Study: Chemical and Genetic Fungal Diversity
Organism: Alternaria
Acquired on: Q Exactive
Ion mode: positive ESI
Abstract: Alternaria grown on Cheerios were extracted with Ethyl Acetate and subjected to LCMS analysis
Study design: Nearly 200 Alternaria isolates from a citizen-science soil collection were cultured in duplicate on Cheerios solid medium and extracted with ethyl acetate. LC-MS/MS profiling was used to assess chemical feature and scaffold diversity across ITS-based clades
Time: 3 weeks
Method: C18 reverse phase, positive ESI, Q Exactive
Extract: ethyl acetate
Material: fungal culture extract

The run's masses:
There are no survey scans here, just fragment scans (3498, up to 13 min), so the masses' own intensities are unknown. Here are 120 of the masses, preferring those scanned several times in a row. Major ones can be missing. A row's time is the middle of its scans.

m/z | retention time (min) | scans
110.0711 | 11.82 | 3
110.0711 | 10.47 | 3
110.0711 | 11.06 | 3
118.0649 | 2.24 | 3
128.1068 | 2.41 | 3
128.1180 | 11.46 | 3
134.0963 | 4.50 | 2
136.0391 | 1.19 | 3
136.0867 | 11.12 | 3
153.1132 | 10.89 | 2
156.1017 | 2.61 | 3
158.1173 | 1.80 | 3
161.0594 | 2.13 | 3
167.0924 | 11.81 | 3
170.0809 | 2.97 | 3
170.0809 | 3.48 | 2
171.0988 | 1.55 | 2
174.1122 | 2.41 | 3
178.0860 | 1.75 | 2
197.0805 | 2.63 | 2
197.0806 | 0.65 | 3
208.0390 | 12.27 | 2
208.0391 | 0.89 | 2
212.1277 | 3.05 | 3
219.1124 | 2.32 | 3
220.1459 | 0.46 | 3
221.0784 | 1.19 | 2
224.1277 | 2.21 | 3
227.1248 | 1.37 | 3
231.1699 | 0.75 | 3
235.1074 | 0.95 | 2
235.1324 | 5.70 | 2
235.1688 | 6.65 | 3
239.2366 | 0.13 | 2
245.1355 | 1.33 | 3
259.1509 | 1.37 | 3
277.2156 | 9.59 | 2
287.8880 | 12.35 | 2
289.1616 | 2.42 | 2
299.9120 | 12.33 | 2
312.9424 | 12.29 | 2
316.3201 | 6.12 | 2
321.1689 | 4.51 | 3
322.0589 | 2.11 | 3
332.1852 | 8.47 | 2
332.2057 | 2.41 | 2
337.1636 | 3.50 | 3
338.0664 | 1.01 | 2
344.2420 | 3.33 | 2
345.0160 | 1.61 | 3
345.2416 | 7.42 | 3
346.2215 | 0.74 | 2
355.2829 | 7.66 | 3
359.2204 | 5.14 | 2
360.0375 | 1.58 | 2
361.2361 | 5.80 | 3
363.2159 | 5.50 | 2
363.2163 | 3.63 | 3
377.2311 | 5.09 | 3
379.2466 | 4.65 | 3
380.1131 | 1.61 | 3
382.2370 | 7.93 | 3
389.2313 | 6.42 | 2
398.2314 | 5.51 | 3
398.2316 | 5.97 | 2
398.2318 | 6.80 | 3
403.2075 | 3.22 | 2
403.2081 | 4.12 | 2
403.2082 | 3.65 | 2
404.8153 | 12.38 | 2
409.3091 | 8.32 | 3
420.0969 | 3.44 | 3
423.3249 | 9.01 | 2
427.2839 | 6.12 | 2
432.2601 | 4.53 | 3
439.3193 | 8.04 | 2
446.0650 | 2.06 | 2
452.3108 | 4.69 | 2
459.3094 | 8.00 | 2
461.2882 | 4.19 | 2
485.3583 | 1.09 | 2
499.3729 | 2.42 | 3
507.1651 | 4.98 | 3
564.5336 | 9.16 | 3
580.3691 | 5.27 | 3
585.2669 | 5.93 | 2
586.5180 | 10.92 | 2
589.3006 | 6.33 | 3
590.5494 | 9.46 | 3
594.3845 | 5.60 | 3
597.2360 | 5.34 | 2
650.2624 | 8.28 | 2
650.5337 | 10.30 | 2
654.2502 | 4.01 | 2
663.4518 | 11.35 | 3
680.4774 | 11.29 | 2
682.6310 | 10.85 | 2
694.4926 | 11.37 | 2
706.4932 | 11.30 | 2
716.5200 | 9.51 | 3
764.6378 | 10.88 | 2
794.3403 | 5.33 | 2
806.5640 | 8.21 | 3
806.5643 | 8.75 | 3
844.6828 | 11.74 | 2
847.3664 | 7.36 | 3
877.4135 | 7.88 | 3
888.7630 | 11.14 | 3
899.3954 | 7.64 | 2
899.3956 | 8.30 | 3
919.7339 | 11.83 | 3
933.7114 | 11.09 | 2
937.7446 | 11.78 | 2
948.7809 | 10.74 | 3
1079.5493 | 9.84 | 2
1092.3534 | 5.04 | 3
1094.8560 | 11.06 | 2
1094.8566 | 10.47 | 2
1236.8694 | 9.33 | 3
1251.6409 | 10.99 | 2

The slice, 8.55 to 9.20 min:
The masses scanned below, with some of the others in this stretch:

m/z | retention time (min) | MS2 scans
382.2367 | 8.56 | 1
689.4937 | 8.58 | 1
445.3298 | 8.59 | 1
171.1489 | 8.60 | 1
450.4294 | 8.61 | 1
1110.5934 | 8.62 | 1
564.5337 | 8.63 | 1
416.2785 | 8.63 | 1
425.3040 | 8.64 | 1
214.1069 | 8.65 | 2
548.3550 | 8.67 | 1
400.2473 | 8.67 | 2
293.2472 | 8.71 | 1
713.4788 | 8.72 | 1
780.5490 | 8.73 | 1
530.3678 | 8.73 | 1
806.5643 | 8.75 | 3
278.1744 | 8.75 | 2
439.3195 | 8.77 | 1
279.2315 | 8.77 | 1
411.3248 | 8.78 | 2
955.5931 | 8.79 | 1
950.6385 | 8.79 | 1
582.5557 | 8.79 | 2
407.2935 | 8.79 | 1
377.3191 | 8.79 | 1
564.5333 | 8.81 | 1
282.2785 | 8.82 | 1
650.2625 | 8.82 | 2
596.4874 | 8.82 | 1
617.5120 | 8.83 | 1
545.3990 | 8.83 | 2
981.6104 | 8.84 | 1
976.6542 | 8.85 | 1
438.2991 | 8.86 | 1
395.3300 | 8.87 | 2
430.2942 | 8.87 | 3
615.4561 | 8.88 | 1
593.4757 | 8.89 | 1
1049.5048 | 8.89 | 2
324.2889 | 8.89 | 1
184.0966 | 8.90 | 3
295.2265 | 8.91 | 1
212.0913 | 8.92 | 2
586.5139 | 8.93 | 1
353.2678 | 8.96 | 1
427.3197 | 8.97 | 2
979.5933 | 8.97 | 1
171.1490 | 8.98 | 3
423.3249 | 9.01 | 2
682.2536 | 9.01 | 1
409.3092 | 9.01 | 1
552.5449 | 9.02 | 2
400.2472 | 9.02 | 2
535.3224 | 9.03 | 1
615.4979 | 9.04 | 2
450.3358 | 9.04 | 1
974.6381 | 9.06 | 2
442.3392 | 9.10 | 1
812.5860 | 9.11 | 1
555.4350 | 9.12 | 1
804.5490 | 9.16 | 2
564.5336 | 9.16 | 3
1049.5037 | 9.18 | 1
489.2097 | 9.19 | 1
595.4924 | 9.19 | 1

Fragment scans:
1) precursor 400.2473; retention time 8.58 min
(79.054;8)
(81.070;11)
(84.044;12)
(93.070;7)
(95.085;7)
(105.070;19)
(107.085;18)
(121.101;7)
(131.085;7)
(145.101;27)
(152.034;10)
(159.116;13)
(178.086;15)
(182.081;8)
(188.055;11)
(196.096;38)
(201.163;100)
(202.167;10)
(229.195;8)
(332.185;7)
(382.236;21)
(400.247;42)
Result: [M+H]+, C24H33NO4, CC=CC=CC1C=CC2CC(C)CCC2C1(C)C(O)=C1C(=O)C(C(C)O)N=C1O, Altersetin [level 2] The isomer CC=CC=CC1C=CC2CC(C)CCC2C1(C)C(=O)c1c(O)[nH]c(C(C)O)c1O fits about as well.
Peak assignments:
- 400.247: precursor
- 382.236: C24H32NO3+ loss of H2O
- 332.185: C19H26NO4+ loss of C5H8
- 201.163: C15H21+
- 196.096: C10H14NO3+
- 182.081: C9H12NO3+
- 178.086: C10H12NO2+
- 159.116: C12H15+
- 152.034: C7H6NO3+
- 145.101: C11H13+
- 131.085: C10H11+
- 121.101: C9H13+
- 107.085: C8H11+
- 105.070: C8H9+
- 95.085: C7H11+
- 93.070: C7H9+
- 84.044: C4H6NO+
- 81.070: C6H9+
- 79.054: C6H7+

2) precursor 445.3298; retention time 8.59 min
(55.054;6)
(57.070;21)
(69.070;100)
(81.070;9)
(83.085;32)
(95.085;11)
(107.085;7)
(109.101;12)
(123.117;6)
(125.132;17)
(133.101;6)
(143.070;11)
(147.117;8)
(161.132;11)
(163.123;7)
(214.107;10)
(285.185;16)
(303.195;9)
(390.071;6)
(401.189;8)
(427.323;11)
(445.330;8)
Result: Ion formula C28H45O4+; adduct and structure open.
Peak assignments:
- 445.330: precursor
- 303.195: C19H27O3+
- 285.185: C19H25O2+
- 161.132: C12H17+
- 147.117: C11H15+
- 143.070: C7H11O3+
- 133.101: C10H13+
- 125.132: C9H17+
- 123.117: C9H15+
- 109.101: C8H13+
- 107.085: C8H11+
- 95.085: C7H11+
- 83.085: C6H11+
- 81.070: C6H9+
- 69.070: C5H9+
- 57.070: C4H9+
- 55.054: C4H7+

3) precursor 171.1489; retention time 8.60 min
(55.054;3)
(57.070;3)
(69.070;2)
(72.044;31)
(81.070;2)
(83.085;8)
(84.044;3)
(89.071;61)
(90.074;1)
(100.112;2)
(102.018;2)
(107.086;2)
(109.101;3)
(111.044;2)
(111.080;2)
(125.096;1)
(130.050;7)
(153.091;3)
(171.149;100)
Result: Likely formula C9H18N2O ([M+H]+, ion C9H19N2O+).
Candidates for C9H18N2O [M+H]+, with the chance of each:
- 3-Cyclohexyl-1,1-dimethylurea, CN(C)C(=O)NC1CCCCC1 (0.14)
- not listed (0.86)
Peak assignments:
- 171.149: precursor
- 109.101: C8H13+ loss of CH6N2O
- 89.071: C3H9N2O+ loss of C6H10
- 84.044: C4H6NO+ loss of C5H13N
- 83.085: C6H11+ loss of C3H8N2O
- 72.044: C3H6NO+ loss of C6H13N
- 57.070: C4H9+
- 55.054: C4H7+

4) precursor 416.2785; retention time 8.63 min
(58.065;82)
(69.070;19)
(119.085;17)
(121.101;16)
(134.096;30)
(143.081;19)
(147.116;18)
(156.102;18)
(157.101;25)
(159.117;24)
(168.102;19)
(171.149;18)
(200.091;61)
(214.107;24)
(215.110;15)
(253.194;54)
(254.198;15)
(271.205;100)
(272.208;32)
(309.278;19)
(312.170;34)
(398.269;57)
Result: Likely formula C25H37NO4 ([M+H]+, ion C25H38NO4+).
Candidates for C25H37NO4 [M+H]+, with the chance of each:
- CC1CC(C)C2C(C=CC(C3(C)OC3C)C2C(=O)C2=C(O)C(C(C)C)N(C)C2=O)C1 (0.34)
- not listed (0.66)
Peak assignments:
- 398.269: C25H36NO3+ loss of H2O
- 271.205: C19H27O+
- 253.194: C19H25+
- 214.107: C10H16NO4+
- 200.091: C9H14NO4+
- 168.102: C9H14NO2+
- 159.117: C12H15+
- 157.101: C12H13+
- 156.102: C8H14NO2+
- 147.116: C11H15+
- 134.096: C9H12N+
- 121.101: C9H13+
- 119.085: C9H11+
- 69.070: C5H9+
- 58.065: C3H8N+

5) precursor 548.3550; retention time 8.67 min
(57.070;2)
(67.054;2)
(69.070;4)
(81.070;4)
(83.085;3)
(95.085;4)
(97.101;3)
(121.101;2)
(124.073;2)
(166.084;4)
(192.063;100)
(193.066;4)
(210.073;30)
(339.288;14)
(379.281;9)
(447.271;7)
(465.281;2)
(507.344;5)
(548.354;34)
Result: Likely formula C29H51NO7 ([M+Na]+, ion C29H51NNaO7+).
Peak assignments:
- 548.354: precursor
- 447.271: C24H40NaO6+
- 379.281: C21H40NaO4+
- 339.288: C21H39O3+
- 210.073: C8H13NNaO4+
- 192.063: C8H11NNaO3+
- 95.085: C7H11+

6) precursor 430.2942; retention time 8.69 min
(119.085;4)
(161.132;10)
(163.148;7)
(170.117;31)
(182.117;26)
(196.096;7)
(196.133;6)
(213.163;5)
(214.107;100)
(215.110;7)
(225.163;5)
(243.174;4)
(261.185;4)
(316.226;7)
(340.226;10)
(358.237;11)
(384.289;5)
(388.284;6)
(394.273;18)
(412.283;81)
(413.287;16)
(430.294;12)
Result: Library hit: O1C(C)C1(C)C1C=CC2CC(C)CC(C)C2C1C(=O)c1c(O)c(C(C)CC)n(C)c1O; C26H39NO4; [M+H]+.
Peak assignments:
- 430.294: precursor
- 412.283: C26H38NO3+ loss of H2O
- 394.273: C26H36NO2+ loss of 2 H2O
- 388.284: C24H38NO3+ loss of C2H2O
- 384.289: C25H38NO2+ loss of CH2O2
- 358.237: C22H32NO3+ (piece *C1C=CC2CC(C)CC(C)C2C1C(=O)c1c(O)c(C(C)CC)n(C)c1O)
- 340.226: C22H30NO2+ loss of C4H10O2
- 316.226: C20H30NO2+
- 261.185: C17H25O2+ (piece *C(=O)C1C2C(C)CC(C)CC2C=CC1C1(C)OC1C)
- 243.174: C17H23O+
- 225.163: C17H21+
- 214.107: C10H16NO4+
- 213.163: C16H21+
- 196.133: C11H18NO2+
- 196.096: C10H14NO3+ (piece *C(=O)c1c(O)c(C(C)CC)n(C)c1O)
- 182.117: C10H16NO2+
- 170.117: C9H16NO2+ (piece *c1c(O)c(C(C)CC)n(C)c1O)
- 163.148: C12H19+
- 161.132: C12H17+
- 119.085: C9H11+

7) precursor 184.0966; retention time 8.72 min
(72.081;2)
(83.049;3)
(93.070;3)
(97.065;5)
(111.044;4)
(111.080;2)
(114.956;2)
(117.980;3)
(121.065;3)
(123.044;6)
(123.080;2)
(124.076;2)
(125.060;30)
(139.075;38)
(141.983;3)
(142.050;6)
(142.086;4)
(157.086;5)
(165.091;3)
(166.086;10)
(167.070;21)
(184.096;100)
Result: Likely formula C9H13NO3 ([M+H]+, ion C9H14NO3+).
Candidates for C9H13NO3 [M+H]+, with the chance of each:
- 3-Aipta, CC(=O)C1=C(O)C(C(C)C)NC1=O (0.15)
- not listed (0.85)
Peak assignments:
- 184.096: precursor
- 167.070: C9H11O3+ loss of NH3
- 166.086: C9H12NO2+ loss of H2O
- 157.086: C8H13O3+ loss of HCN
- 142.086: C7H12NO2+ loss of C2H2O
- 142.050: C6H8NO3+ loss of C3H6
- 139.075: C8H11O2+ loss of CH3NO
- 125.060: C7H9O2+ loss of C2H5NO
- 124.076: C7H10NO+ loss of C2H4O2
- 123.080: C8H11O+ loss of CH3NO2
- 123.044: C7H7O2+ loss of C2H7NO
- 121.065: C8H9O+ loss of CH5NO2
- 111.080: C7H11O+ loss of C2H3NO2
- 111.044: C6H7O2+ loss of C3H7NO
- 97.065: C6H9O+ loss of C3H5NO2
- 93.070: C7H9+ loss of C2H5NO3
- 83.049: C5H7O+
- 72.081: C4H10N+

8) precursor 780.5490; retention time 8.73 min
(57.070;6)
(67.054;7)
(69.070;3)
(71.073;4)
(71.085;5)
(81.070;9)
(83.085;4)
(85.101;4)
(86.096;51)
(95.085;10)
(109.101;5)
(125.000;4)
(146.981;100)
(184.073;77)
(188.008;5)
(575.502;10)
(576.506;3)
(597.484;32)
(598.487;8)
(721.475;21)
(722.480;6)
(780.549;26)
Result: Likely formula C42H80NO8P ([M+Na]+, ion C42H80NNaO8P+). Likely class: Glycerophospholipids.
Peak assignments:
- 780.549: precursor
- 721.475: C39H71NaO8P+ loss of C3H9N
- 188.008: C4H8NNaO4P+
- 146.981: C2H5NaO4P+
- 109.101: C8H13+
- 95.085: C7H11+
- 86.096: C5H12N+
- 81.070: C6H9+
- 71.085: C5H11+
- 67.054: C5H7+
- 57.070: C4H9+

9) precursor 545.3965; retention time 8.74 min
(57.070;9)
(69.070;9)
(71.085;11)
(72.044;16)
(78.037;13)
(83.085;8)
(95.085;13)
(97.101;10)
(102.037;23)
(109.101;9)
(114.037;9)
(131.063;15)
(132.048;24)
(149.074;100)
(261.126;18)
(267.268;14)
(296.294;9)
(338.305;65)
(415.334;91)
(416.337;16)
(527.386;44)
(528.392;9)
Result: Likely formula C29H56N2O5S ([M+H]+, ion C29H57N2O5S+). Likely class: Fatty Acyls.
Candidates for C29H56N2O5S [M+H]+, with the chance of each:
- CCCCCCCCCCCCCCCCCC(=O)SCCNC(=O)CCNC(=O)C(O)C(C)(C)CO (in silico) (0.21)
- not listed (0.79)
Peak assignments:
- 527.386: C29H55N2O4S+ loss of H2O
- 415.334: C23H47N2O2S+
- 338.305: C21H40NO2+
- 296.294: C19H38NO+
- 267.268: C18H35O+
- 149.074: C5H13N2OS+
- 132.048: C5H10NOS+
- 131.063: C5H11N2S+
- 114.037: C5H8NS+
- 109.101: C8H13+
- 102.037: C4H8NS+
- 97.101: C7H13+
- 95.085: C7H11+
- 83.085: C6H11+
- 78.037: C2H8NS+
- 72.044: C3H6NO+
- 71.085: C5H11+
- 69.070: C5H9+
- 57.070: C4H9+

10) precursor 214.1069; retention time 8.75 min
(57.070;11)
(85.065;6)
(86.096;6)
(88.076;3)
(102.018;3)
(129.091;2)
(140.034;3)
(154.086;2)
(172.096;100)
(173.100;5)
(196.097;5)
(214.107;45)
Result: Ion formula C10H16NO4+; adduct and structure open.
Peak assignments:
- 214.107: precursor
- 196.097: C10H14NO3+ loss of H2O
- 172.096: C8H14NO3+ loss of C2H2O
- 86.096: C5H12N+
- 85.065: C5H9O+
- 57.070: C4H9+

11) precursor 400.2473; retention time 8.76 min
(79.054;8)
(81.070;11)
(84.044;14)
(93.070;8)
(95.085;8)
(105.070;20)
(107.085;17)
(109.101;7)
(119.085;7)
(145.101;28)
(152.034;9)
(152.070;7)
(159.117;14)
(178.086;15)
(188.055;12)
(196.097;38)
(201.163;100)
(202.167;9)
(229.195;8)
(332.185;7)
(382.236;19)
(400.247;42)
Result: C24H33NO4, [M+H]+: Altersetin or an isomer (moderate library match). CC=CC=CC1C=CC2CC(C)CCC2C1(C)C(O)=C1C(=O)C(C(C)O)N=C1O Could also be CC=CC=CC1C=CC2CC(C)CCC2C1(C)C(=O)c1c(O)[nH]c(C(C)O)c1O.
Peak assignments:
- 400.247: precursor
- 382.236: C24H32NO3+ loss of H2O
- 332.185: C19H26NO4+ loss of C5H8
- 201.163: C15H21+
- 196.097: C10H14NO3+
- 178.086: C10H12NO2+
- 159.117: C12H15+
- 152.070: C8H10NO2+
- 152.034: C7H6NO3+
- 145.101: C11H13+
- 119.085: C9H11+
- 109.101: C8H13+
- 107.085: C8H11+
- 105.070: C8H9+
- 95.085: C7H11+
- 93.070: C7H9+
- 84.044: C4H6NO+
- 81.070: C6H9+
- 79.054: C6H7+

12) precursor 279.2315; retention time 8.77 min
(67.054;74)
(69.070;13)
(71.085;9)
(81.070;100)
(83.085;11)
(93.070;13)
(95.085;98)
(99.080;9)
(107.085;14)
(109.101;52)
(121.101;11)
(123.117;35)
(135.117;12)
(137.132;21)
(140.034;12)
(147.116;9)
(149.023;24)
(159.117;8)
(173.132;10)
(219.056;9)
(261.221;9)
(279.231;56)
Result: Ion formula C18H31O2+; adduct and structure open. Likely class: Fatty Acyls.
Peak assignments:
- 279.231: precursor
- 261.221: C18H29O+ loss of H2O
- 147.116: C11H15+
- 137.132: C10H17+
- 135.117: C10H15+
- 123.117: C9H15+
- 121.101: C9H13+
- 109.101: C8H13+
- 107.085: C8H11+
- 99.080: C6H11O+
- 95.085: C7H11+
- 93.070: C7H9+
- 83.085: C6H11+
- 81.070: C6H9+
- 71.085: C5H11+
- 69.070: C5H9+
- 67.054: C5H7+

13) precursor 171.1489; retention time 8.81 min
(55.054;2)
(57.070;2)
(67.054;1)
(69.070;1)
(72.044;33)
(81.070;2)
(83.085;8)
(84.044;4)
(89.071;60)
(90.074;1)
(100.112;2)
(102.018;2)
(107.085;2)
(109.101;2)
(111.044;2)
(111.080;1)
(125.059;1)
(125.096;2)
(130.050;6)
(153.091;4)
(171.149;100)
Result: Likely formula C9H18N2O ([M+H]+, ion C9H19N2O+).
Candidates for C9H18N2O [M+H]+, with the chance of each:
- 3-Cyclohexyl-1,1-dimethylurea, CN(C)C(=O)NC1CCCCC1 (0.14)
- not listed (0.86)
Peak assignments:
- 171.149: precursor
- 109.101: C8H13+ loss of CH6N2O
- 89.071: C3H9N2O+ loss of C6H10
- 84.044: C4H6NO+ loss of C5H13N
- 83.085: C6H11+ loss of C3H8N2O
- 72.044: C3H6NO+ loss of C6H13N
- 55.054: C4H7+

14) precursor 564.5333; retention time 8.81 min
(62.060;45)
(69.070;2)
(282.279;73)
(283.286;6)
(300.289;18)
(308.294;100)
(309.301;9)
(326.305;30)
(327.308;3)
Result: Likely formula C36H69NO3 ([M+H]+, ion C36H70NO3+). Likely class: Fatty Acyls.
Candidates for C36H69NO3 [M+H]+, with the chance of each:
- N-hexadecanoyl-N-(2-hydroxyethyl)octadec-9-enamide, CCCCCCCCC=CCCCCCCCC(=O)N(CCO)C(=O)CCCCCCCCCCCCCCC (0.19)
- CCCCCCCCC=CCCCCCCCC(=O)NCCOC(=O)CCCCCCCCCCCCCCC (in silico) (0.10)
- CCCCCCCCC=CCCCCCCCC(=O)OCCNC(=O)CCCCCCCCCCCCCCC (in silico) (0.07)
- not listed (0.64)
Peak assignments:
- 326.305: C20H40NO2+
- 308.294: C20H38NO+
- 300.289: C18H38NO2+
- 282.279: C18H36NO+
- 62.060: C2H8NO+

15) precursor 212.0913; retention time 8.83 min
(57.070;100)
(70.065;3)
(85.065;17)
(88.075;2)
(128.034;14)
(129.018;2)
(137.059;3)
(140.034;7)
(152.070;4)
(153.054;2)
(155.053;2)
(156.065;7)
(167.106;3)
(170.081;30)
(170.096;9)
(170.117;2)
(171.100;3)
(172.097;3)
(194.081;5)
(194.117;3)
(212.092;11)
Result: Ion formula C10H14NO4+; adduct and structure open.
Peak assignments:
- 212.092: precursor
- 194.081: C10H12NO3+ loss of H2O
- 170.081: C8H12NO3+ loss of C2H2O
- 156.065: C7H10NO3+ loss of C3H4O
- 140.034: C6H6NO3+ loss of C4H8O
- 128.034: C5H6NO3+ loss of C5H8O
- 85.065: C5H9O+
- 57.070: C4H9+

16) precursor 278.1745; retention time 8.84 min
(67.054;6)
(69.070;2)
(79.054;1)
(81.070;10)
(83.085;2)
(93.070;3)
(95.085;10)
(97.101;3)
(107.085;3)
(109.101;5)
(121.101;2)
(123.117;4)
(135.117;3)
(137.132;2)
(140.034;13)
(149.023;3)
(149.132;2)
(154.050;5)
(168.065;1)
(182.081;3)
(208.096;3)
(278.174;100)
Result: Likely formula C16H23NO3 ([M+H]+, ion C16H24NO3+).
Candidates for C16H23NO3 [M+H]+, with the chance of each:
- Cordypyridone B, C=CC1(C)CC(C)CC(C)C1c1c(O)ccn(O)c1=O (0.18)
- CC1CC(C)C2c3c(ccn(O)c3=O)OC(C)C2(C)C1 (0.08)
- Asperpyridone A, COn1ccc2c(c1=O)C1C(C)CC(C)CC1C(C)O2 (0.04)
- Hypocrellutin A, CC1CC(C)C2c3c(ccn(O)c3=O)OC(C)(C1)C2C (0.04)
- Methyl pyridoxatin, C=CC1CC(C)CC(C)C1c1c(O)ccn(OC)c1=O (0.03)
- not listed (0.63)
Peak assignments:
- 278.174: precursor
- 208.096: C11H14NO3+ loss of C5H10
- 182.081: C9H12NO3+ loss of C7H12
- 168.065: C8H10NO3+
- 154.050: C7H8NO3+
- 149.132: C11H17+
- 149.023: C8H5O3+
- 140.034: C6H6NO3+
- 137.132: C10H17+
- 135.117: C10H15+
- 123.117: C9H15+
- 121.101: C9H13+
- 109.101: C8H13+
- 107.085: C8H11+
- 97.101: C7H13+
- 95.085: C7H11+
- 93.070: C7H9+
- 83.085: C6H11+
- 81.070: C6H9+
- 79.054: C6H7+
- 69.070: C5H9+
- 67.054: C5H7+

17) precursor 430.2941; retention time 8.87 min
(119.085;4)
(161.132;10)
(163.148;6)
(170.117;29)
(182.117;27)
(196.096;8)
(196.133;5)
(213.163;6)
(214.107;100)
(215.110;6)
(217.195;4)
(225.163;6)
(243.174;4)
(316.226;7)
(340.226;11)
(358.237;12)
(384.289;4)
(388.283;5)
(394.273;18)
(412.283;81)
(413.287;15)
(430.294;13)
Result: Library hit: CCC(C)c1c(O)c(C(=O)C2C3C(C)CC(C)CC3C=CC2C2(C)OC2C)c(O)n1C; C26H39NO4; [M+H]+. Isomers are not excluded.
Peak assignments:
- 430.294: precursor
- 412.283: C26H38NO3+ loss of H2O
- 394.273: C26H36NO2+ loss of 2 H2O
- 388.283: C24H38NO3+ loss of C2H2O
- 384.289: C25H38NO2+ loss of CH2O2
- 358.237: C22H32NO3+ (piece *C1C=CC2CC(C)CC(C)C2C1C(=O)c1c(O)c(C(C)CC)n(C)c1O)
- 340.226: C22H30NO2+ loss of C4H10O2
- 316.226: C20H30NO2+
- 243.174: C17H23O+
- 225.163: C17H21+
- 217.195: C16H25+
- 214.107: C10H16NO4+
- 213.163: C16H21+
- 196.133: C11H18NO2+
- 196.096: C10H14NO3+ (piece *C(=O)c1c(O)c(C(C)CC)n(C)c1O)
- 182.117: C10H16NO2+
- 170.117: C9H16NO2+ (piece *c1c(O)c(C(C)CC)n(C)c1O)
- 163.148: C12H19+
- 161.132: C12H17+
- 119.085: C9H11+

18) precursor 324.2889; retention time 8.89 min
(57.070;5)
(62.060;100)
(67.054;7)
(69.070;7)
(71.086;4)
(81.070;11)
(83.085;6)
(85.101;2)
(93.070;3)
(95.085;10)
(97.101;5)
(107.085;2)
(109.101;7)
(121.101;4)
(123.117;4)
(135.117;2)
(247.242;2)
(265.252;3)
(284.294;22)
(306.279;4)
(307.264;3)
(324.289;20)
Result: [M+H]+ of NAE 18:2, C20H37NO2.
Peak assignments:
- 324.289: precursor
- 306.279: C20H36NO+ loss of H2O
- 109.101: C8H13+
- 97.101: C7H13+
- 95.085: C7H11+
- 83.085: C6H11+
- 81.070: C6H9+
- 71.086: C5H11+
- 69.070: C5H9+
- 67.054: C5H7+
- 62.060: C2H8NO+
- 57.070: C4H9+

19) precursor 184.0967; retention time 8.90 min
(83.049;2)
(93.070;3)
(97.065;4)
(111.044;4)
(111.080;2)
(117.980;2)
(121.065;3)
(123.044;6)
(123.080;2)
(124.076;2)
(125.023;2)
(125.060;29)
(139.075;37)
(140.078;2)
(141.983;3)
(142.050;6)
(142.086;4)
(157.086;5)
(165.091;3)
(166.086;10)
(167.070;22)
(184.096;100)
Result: Likely formula C9H13NO3 ([M+H]+, ion C9H14NO3+).
Candidates for C9H13NO3 [M+H]+, with the chance of each:
- 3-Aipta, CC(=O)C1=C(O)C(C(C)C)NC1=O (0.15)
- not listed (0.85)
Peak assignments:
- 184.096: precursor
- 167.070: C9H11O3+ loss of NH3
- 166.086: C9H12NO2+ loss of H2O
- 157.086: C8H13O3+ loss of HCN
- 142.086: C7H12NO2+ loss of C2H2O
- 142.050: C6H8NO3+ loss of C3H6
- 139.075: C8H11O2+ loss of CH3NO
- 125.060: C7H9O2+ loss of C2H5NO
- 125.023: C6H5O3+ loss of C3H9N
- 124.076: C7H10NO+ loss of C2H4O2
- 123.080: C8H11O+ loss of CH3NO2
- 123.044: C7H7O2+ loss of C2H7NO
- 121.065: C8H9O+ loss of CH5NO2
- 111.080: C7H11O+ loss of C2H3NO2
- 111.044: C6H7O2+ loss of C3H7NO
- 97.065: C6H9O+ loss of C3H5NO2
- 93.070: C7H9+ loss of C2H5NO3
- 83.049: C5H7O+

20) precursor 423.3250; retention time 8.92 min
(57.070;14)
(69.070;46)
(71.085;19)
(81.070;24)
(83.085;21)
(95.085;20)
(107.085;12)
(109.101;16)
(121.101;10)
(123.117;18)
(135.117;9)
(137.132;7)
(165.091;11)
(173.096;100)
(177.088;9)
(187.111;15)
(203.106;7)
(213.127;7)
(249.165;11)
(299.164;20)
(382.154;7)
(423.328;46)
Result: Ion formula C29H43O2+; adduct and structure open.
Peak assignments:
- 423.328: precursor
- 213.127: C15H17O+
- 203.106: C13H15O2+
- 187.111: C13H15O+
- 173.096: C12H13O+
- 165.091: C10H13O2+
- 137.132: C10H17+
- 135.117: C10H15+
- 123.117: C9H15+
- 121.101: C9H13+
- 109.101: C8H13+
- 107.085: C8H11+
- 95.085: C7H11+
- 83.085: C6H11+
- 81.070: C6H9+
- 71.085: C5H11+
- 69.070: C5H9+
- 57.070: C4H9+

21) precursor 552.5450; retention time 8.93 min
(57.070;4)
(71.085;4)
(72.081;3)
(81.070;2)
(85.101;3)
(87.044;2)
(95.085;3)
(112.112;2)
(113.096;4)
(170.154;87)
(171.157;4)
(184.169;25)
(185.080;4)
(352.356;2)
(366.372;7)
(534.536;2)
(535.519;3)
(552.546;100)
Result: Likely formula C34H69N3O2 ([M+H]+, ion C34H70N3O2+). Likely class: Fatty Acyls.
Candidates for C34H69N3O2 [M+H]+, with the chance of each:
- CCCCCCCCCCCCCCCCCCCC(=O)NCCCCNCCCNC(=O)CCCCCC (in silico) (0.12)
- not listed (0.88)
Peak assignments:
- 552.546: precursor
- 366.372: C24H48NO+
- 184.169: C11H22NO+
- 170.154: C10H20NO+
- 113.096: C7H13O+
- 71.085: C5H11+
- 57.070: C4H9+

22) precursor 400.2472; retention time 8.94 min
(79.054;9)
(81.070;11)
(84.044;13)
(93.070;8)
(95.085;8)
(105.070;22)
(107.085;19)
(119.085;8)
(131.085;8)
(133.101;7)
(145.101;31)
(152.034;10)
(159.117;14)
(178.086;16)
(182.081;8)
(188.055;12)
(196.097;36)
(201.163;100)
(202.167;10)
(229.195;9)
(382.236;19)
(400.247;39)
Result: [M+H]+ of C24H33NO4. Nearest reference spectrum Altersetin, CC=CC=CC1C=CC2CC(C)CCC2C1(C)C(O)=C1C(=O)C(C(C)O)N=C1O; the fit is partial, so an isomer is as likely. The spectrum does not separate it from CC=CC=CC1C=CC2CC(C)CCC2C1(C)C(=O)c1c(O)[nH]c(C(C)O)c1O. Class: Organoheterocyclic compounds > Pyrrolines.
Peak assignments:
- 400.247: precursor
- 382.236: C24H32NO3+ loss of H2O
- 201.163: C15H21+
- 196.097: C10H14NO3+
- 182.081: C9H12NO3+
- 178.086: C10H12NO2+
- 159.117: C12H15+
- 152.034: C7H6NO3+
- 145.101: C11H13+
- 133.101: C10H13+
- 131.085: C10H11+
- 119.085: C9H11+
- 107.085: C8H11+
- 105.070: C8H9+
- 95.085: C7H11+
- 93.070: C7H9+
- 84.044: C4H6NO+
- 81.070: C6H9+
- 79.054: C6H7+

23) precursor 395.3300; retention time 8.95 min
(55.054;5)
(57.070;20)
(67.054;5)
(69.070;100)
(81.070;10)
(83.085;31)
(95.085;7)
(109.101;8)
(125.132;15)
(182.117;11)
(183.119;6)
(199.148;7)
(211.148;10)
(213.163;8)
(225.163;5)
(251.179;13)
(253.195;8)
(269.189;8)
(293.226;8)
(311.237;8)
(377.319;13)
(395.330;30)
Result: Likely formula C28H42O ([M+H]+, ion C28H43O+).
Candidates, with the chance of each:
- CC(C)C(C)C=CC(C)C1CC=C2C3=C(CCC21C)C1(C)CCC(O)CC1=CC3 as [M+H]+ (0.34)
- Cerevisterol, CC(C)C(C)C=CC(C)C1CCC2C3=CC(O)C4(O)CC(O)CCC4(C)C3CCC21C as [M+H-2H2O]+ (0.14)
- not listed (0.52)
Peak assignments:
- 395.330: precursor
- 377.319: C28H41+ loss of H2O
- 311.237: C22H31O+ loss of C6H12
- 293.226: C22H29+
- 269.189: C19H25O+
- 253.195: C19H25+
- 251.179: C19H23+
- 225.163: C17H21+
- 213.163: C16H21+
- 211.148: C16H19+
- 199.148: C15H19+
- 125.132: C9H17+
- 109.101: C8H13+
- 95.085: C7H11+
- 83.085: C6H11+
- 81.070: C6H9+
- 69.070: C5H9+
- 67.054: C5H7+
- 57.070: C4H9+
- 55.054: C4H7+

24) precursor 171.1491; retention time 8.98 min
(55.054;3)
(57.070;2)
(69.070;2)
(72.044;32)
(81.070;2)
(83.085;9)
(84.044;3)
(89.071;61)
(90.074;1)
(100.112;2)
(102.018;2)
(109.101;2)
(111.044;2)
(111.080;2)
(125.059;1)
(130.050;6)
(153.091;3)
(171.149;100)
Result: Likely formula C9H18N2O ([M+H]+, ion C9H19N2O+).
Candidates for C9H18N2O [M+H]+, with the chance of each:
- 3-Cyclohexyl-1,1-dimethylurea, CN(C)C(=O)NC1CCCCC1 (0.14)
- not listed (0.86)
Peak assignments:
- 171.149: precursor
- 89.071: C3H9N2O+ loss of C6H10
- 84.044: C4H6NO+ loss of C5H13N
- 83.085: C6H11+ loss of C3H8N2O
- 72.044: C3H6NO+ loss of C6H13N
- 55.054: C4H7+

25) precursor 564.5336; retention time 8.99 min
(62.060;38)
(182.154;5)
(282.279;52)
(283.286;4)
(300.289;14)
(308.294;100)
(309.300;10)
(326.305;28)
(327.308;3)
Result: Likely formula C36H69NO3 ([M+H]+, ion C36H70NO3+). Likely class: Fatty Acyls.
Candidates for C36H69NO3 [M+H]+, with the chance of each:
- N-hexadecanoyl-N-(2-hydroxyethyl)octadec-9-enamide, CCCCCCCCC=CCCCCCCCC(=O)N(CCO)C(=O)CCCCCCCCCCCCCCC (0.19)
- CCCCCCCCC=CCCCCCCCC(=O)NCCOC(=O)CCCCCCCCCCCCCCC (in silico) (0.10)
- CCCCCCCCC=CCCCCCCCC(=O)OCCNC(=O)CCCCCCCCCCCCCCC (in silico) (0.07)
- not listed (0.64)
Peak assignments:
- 326.305: C20H40NO2+
- 308.294: C20H38NO+
- 300.289: C18H38NO2+
- 282.279: C18H36NO+
- 182.154: C11H20NO+
- 62.060: C2H8NO+

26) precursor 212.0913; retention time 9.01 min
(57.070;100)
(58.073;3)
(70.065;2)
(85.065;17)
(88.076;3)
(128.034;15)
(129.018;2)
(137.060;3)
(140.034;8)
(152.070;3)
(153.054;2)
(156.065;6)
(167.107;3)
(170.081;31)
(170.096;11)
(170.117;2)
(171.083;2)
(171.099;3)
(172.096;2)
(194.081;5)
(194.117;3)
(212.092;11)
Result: Ion formula C10H14NO4+; adduct and structure open.
Peak assignments:
- 212.092: precursor
- 194.081: C10H12NO3+ loss of H2O
- 170.081: C8H12NO3+ loss of C2H2O
- 156.065: C7H10NO3+ loss of C3H4O
- 140.034: C6H6NO3+ loss of C4H8O
- 128.034: C5H6NO3+ loss of C5H8O
- 85.065: C5H9O+
- 57.070: C4H9+

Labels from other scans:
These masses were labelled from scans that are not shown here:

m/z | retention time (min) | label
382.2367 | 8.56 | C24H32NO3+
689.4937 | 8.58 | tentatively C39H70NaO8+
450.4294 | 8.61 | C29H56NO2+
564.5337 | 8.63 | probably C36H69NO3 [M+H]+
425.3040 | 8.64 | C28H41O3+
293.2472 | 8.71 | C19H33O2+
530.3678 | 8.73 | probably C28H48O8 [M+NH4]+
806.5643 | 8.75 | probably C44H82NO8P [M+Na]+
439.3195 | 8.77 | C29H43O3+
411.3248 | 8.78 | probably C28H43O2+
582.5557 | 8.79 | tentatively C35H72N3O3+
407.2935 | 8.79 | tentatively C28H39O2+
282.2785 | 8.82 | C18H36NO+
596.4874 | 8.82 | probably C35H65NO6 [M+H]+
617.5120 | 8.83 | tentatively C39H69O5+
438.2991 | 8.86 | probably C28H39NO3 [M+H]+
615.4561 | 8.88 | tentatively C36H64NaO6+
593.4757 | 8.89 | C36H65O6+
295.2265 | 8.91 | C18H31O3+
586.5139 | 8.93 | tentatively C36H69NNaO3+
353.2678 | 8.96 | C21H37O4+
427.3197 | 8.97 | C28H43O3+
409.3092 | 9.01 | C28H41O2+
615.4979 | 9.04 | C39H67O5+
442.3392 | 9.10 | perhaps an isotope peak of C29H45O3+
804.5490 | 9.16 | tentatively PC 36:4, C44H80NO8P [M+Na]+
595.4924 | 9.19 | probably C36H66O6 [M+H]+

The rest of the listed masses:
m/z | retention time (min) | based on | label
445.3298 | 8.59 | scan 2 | C28H45O4+
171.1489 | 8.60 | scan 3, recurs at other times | probably C9H18N2O [M+H]+ (perhaps background, or a peak's tail)
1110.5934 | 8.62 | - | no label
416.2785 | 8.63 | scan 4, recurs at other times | probably C25H37NO4 [M+H]+ (perhaps background, or a peak's tail)
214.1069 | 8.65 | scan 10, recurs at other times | C10H16NO4+ (perhaps background, or a peak's tail)
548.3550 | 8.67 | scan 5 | probably C29H51NO7 [M+Na]+
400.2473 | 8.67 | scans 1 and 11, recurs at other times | putatively Altersetin or an isomer, C24H33NO4 [M+H]+ (perhaps background, or a peak's tail)
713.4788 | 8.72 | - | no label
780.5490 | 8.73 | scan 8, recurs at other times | probably C42H80NO8P [M+Na]+ (perhaps background, or a peak's tail)
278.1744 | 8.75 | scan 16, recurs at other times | probably C16H23NO3 [M+H]+ (perhaps background, or a peak's tail)
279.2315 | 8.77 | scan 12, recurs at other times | C18H31O2+ (perhaps background, or a peak's tail)
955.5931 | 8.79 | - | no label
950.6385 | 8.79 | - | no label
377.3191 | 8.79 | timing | probably [M+H-H2O]+ of the molecule that gives 395.3300 (C28H42O)
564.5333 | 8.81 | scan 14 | probably C36H69NO3 [M+H]+
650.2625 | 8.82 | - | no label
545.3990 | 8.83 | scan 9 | probably C29H56N2O5S [M+H]+
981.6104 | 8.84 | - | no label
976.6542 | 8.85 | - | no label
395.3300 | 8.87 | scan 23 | probably C28H42O [M+H]+
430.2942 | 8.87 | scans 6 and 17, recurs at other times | putatively CCC(C)c1c(O)c(C(=O)C2C3C(C)CC(C)CC3C=CC2C2(C)OC2C)c(O)n1C, C26H39NO4 [M+H]+ (perhaps background, or a peak's tail)
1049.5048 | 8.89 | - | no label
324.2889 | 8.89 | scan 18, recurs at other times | NAE 18:2, C20H37NO2 [M+H]+ (perhaps background, or a peak's tail)
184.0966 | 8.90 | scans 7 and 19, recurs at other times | probably C9H13NO3 [M+H]+ (perhaps background, or a peak's tail)
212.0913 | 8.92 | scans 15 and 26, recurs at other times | C10H14NO4+ (perhaps background, or a peak's tail)
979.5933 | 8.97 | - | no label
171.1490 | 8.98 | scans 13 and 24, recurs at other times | probably C9H18N2O [M+H]+ (perhaps background, or a peak's tail)
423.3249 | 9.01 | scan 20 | C29H43O2+
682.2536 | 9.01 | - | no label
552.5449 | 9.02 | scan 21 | probably C34H69N3O2 [M+H]+
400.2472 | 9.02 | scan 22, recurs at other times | tentatively Altersetin or an isomer, C24H33NO4 [M+H]+ (perhaps background, or a peak's tail)
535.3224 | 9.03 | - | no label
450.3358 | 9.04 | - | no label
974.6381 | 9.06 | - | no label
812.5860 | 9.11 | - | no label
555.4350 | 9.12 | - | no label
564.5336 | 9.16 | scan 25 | probably C36H69NO3 [M+H]+
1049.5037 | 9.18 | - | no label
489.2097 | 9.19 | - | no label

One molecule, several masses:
- At 8.87 min, 2 masses probably come from one molecule, C28H42O: 395.3300 [M+H]+ and 377.3191 [M+H-H2O]+.